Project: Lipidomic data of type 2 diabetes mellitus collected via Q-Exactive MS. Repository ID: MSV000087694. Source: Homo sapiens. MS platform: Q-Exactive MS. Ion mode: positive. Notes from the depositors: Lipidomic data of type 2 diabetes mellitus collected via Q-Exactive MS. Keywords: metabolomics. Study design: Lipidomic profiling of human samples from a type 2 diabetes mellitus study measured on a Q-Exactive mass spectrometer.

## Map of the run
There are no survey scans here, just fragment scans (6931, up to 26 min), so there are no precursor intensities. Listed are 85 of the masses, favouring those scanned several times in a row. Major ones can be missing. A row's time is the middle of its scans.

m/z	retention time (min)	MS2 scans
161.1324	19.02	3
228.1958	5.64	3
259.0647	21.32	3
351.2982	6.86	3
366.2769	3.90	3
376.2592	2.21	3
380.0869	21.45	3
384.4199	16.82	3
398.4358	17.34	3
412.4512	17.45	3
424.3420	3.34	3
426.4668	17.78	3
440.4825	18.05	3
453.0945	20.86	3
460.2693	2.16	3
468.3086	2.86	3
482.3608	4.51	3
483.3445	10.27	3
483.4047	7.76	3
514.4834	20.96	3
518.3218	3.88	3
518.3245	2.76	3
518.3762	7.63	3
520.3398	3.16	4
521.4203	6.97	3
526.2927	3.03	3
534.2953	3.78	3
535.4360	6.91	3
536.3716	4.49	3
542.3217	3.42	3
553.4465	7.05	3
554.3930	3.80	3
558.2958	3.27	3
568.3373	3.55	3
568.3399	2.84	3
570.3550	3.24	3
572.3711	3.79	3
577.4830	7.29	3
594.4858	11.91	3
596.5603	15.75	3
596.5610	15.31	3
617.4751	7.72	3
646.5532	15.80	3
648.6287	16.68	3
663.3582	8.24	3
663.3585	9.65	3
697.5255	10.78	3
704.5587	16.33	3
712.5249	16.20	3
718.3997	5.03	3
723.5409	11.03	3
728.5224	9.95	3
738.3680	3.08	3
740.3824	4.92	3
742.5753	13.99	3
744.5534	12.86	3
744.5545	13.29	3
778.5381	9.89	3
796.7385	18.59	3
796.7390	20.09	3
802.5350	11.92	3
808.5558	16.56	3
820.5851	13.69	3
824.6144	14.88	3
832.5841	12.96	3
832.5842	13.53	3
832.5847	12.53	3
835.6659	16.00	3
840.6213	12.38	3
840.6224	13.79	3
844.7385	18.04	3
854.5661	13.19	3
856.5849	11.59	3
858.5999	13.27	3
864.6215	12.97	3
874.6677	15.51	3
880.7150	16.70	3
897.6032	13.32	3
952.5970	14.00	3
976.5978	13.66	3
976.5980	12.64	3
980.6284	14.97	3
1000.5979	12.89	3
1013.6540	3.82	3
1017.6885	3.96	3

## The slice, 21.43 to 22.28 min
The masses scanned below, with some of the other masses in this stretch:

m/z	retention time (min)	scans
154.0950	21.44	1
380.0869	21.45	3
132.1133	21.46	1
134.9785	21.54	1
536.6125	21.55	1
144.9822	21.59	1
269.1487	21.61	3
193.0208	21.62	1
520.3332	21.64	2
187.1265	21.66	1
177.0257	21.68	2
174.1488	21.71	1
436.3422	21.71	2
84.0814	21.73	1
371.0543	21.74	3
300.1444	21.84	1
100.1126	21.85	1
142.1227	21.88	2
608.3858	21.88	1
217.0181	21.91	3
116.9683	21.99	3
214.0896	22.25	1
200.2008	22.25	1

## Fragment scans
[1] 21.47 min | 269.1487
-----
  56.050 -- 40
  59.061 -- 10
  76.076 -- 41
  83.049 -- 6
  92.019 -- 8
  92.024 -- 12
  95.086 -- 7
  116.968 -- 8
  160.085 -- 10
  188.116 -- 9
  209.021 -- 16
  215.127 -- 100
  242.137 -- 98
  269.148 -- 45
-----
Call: By mass alone: 95.086 C7H11+, 92.024 C4H2N3+, 83.049 C5H7O+, 76.076 C3H10NO+.

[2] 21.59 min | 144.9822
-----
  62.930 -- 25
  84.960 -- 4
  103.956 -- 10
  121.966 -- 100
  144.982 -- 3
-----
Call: Reads as inorganic or metal-containing ion.

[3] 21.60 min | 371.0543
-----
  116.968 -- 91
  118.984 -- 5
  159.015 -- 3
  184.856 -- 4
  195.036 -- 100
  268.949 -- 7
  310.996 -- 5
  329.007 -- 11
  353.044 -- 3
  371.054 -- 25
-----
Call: Reads as metal adduct ion.

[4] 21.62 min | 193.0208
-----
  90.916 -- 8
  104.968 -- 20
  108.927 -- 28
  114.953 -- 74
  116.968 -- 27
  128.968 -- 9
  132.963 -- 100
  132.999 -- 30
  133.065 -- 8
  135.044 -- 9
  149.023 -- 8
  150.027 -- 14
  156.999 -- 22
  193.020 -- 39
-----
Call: Losses from the precursor: 2 H2O to 156.999, C2H4O2 to 132.999.

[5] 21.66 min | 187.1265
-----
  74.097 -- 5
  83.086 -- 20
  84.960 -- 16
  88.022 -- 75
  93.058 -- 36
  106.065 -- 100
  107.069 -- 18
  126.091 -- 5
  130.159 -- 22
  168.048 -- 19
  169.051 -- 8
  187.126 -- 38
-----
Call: Ion formula probably C9H19N2S+.

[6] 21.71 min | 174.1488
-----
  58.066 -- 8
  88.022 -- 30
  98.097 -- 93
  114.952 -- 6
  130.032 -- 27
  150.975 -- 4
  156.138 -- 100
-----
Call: The ion is C9H20NO2+.
Peak formulas, by exact mass:
- 156.138: C9H18NO+ (H2O lost)
- 98.097: C6H12N+ (C3H8O2 lost)
- 58.066: C3H8N+ (C6H12O2 lost)

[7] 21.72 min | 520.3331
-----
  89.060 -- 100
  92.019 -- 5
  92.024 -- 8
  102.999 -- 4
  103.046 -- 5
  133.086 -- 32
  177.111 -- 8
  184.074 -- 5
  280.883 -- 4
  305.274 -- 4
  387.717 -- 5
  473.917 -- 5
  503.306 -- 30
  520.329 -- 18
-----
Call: [M+NH4]+ of C22H46O12; best candidate, uncertain: undecaethylene glycol, OCCOCCOCCOCCOCCOCCOCCOCCOCCOCCOCCO. Class: Organooxygen compounds. This scan alone may not settle the call.
Peak formulas, by exact mass:
- 520.329: precursor
- 133.086: C6H13O3+
- 89.060: C4H9O2+
Ranked candidates for C22H46O12 [M+NH4]+:
- undecaethylene glycol, OCCOCCOCCOCCOCCOCCOCCOCCOCCOCCOCCO, p=0.55
- not listed, p=0.45

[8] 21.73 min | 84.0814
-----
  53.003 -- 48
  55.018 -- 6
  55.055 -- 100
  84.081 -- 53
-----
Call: Ion formula probably C5H10N+.
Peak formulas, by exact mass:
- 84.081: precursor
- 55.055: C4H7+ (CH3N lost)

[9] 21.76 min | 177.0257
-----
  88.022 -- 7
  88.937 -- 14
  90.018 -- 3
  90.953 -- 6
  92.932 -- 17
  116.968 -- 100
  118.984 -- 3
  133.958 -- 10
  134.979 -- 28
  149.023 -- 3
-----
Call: Reads as inorganic or metal-containing ion.

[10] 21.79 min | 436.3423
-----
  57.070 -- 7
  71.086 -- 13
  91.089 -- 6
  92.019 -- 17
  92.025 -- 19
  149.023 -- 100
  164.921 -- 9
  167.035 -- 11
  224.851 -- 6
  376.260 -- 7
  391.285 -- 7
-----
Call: Likely formula C26H42O4 ([M+NH4]+, ion C26H46NO4+).
Peak formulas, by exact mass:
- 391.285: C24H39O4+ (C2H7N lost)
- 167.035: C8H7O4+
- 149.023: C8H5O3+
- 71.086: C5H11+
- 57.070: C4H9+
Ranked candidates for C26H42O4 [M+NH4]+:
- Dinonyl phthalate, CCCCCCCCCOC(=O)c1ccccc1C(=O)OCCCCCCCCC, p=0.11
- Octyl decyl phthalate, CCCCCCCCCCOC(=O)c1ccccc1C(=O)OCCCCCCCC, p=0.05
- 1-O-heptyl 2-O-undecyl benzene-1,2-dicarboxylate, CCCCCCCCCCCOC(=O)c1ccccc1C(=O)OCCCCCCC, p=0.04
- bis(2-ethylheptyl) benzene-1,2-dicarboxylate, CCCCCC(CC)COC(=O)c1ccccc1C(=O)OCC(CC)CCCCC, p=0.03
- not listed, p=0.77

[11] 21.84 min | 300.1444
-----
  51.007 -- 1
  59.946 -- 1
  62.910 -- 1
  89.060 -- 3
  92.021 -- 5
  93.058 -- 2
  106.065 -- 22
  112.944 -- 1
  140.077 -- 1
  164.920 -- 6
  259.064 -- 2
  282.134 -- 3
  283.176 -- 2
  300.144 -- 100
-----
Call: Formula candidates: C14H22NO6+ 0.83. The first would be C14H21NO6 as [M+H]+. If C14H22NO6+: fragment formulas: 282.134 C14H20NO5+, 106.065 C7H8N+, 89.060 C4H9O2+. Losses from the precursor: H2O to 282.134.

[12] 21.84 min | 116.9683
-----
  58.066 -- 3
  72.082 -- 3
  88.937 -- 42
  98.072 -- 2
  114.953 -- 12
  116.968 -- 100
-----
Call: Reads as inorganic or metal-containing ion.

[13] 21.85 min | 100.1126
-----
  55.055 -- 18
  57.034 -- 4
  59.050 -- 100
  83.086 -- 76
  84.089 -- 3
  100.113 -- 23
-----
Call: The ion is C6H14N+.

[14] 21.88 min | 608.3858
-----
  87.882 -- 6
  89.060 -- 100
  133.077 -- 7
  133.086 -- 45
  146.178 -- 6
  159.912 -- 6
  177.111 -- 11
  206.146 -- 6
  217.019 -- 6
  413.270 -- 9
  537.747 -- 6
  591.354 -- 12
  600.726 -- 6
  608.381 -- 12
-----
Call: Likely HO-PEG13-OH, OCCOCCOCCOCCOCCOCCOCCOCCOCCOCCOCCOCCOCCO (C26H54O14, [M+NH4]+). This scan alone may not settle the call.
Peak formulas, by exact mass:
- 608.381: precursor
- 133.086: C6H13O3+ (*CCOCCOCCO)
- 89.060: C4H9O2+ (*CCOCCO)
Ranked candidates for C26H54O14 [M+NH4]+:
- HO-PEG13-OH, OCCOCCOCCOCCOCCOCCOCCOCCOCCOCCOCCOCCOCCO, p=0.72
- not listed, p=0.28

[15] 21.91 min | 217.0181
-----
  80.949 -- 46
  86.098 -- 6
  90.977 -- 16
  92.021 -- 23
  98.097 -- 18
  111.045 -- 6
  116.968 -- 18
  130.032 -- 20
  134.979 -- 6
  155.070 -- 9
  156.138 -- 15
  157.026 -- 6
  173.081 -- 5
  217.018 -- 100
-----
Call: Reads as inorganic or metal-containing ion. This scan alone may not settle the call.

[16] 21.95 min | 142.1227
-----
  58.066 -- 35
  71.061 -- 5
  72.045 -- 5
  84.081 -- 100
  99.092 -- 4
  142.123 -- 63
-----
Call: Likely formula C8H15NO ([M+H]+, ion C8H16NO+).
Peak formulas, by exact mass:
- 142.123: precursor
- 84.081: C5H10N+ (C3H6O lost)
- 72.045: C3H6NO+ (C5H10 lost)
- 58.066: C3H8N+ (C5H8O lost)

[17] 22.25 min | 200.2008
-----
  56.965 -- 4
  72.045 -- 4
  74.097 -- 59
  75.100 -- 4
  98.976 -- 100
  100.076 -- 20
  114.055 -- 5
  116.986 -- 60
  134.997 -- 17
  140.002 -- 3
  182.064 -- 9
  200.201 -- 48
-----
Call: Likely formula C12H25NO ([M+H]+, ion C12H26NO+).

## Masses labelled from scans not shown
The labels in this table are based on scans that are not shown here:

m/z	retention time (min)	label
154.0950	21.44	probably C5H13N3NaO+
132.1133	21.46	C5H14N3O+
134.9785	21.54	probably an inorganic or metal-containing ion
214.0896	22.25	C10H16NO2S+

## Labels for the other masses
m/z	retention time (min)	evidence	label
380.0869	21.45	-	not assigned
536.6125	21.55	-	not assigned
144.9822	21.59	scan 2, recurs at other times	probably an inorganic or metal-containing ion (perhaps background, or a peak's tail)
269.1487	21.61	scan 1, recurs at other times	not assigned (perhaps background, or a peak's tail)
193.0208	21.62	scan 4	not assigned
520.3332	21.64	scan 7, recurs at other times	tentatively undecaethylene glycol, C22H46O12 [M+NH4]+, usually a lab contaminant (perhaps background, or a peak's tail)
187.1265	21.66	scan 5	tentatively C9H19N2S+
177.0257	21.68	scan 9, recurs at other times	probably an inorganic or metal-containing ion (perhaps background, or a peak's tail)
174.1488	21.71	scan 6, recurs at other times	C9H20NO2+ (perhaps background, or a peak's tail)
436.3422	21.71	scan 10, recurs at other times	probably C26H42O4 [M+NH4]+ (perhaps background, or a peak's tail)
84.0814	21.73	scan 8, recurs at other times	tentatively C5H10N+ (perhaps background, or a peak's tail)
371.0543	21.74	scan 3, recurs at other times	probably a metal adduct ion (perhaps background, or a peak's tail)
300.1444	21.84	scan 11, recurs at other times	not assigned (perhaps background, or a peak's tail)
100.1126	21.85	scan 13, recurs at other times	probably C6H14N+ (perhaps background, or a peak's tail)
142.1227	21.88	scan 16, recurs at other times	probably C8H15NO [M+H]+ (perhaps background, or a peak's tail)
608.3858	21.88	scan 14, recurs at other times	likely HO-PEG13-OH, C26H54O14 [M+NH4]+, usually a lab contaminant (perhaps background, or a peak's tail)
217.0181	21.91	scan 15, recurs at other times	probably an inorganic or metal-containing ion (perhaps background, or a peak's tail)
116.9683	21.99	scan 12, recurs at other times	probably an inorganic or metal-containing ion (perhaps background, or a peak's tail)
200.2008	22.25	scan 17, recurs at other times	probably C12H25NO [M+H]+ (perhaps background, or a peak's tail)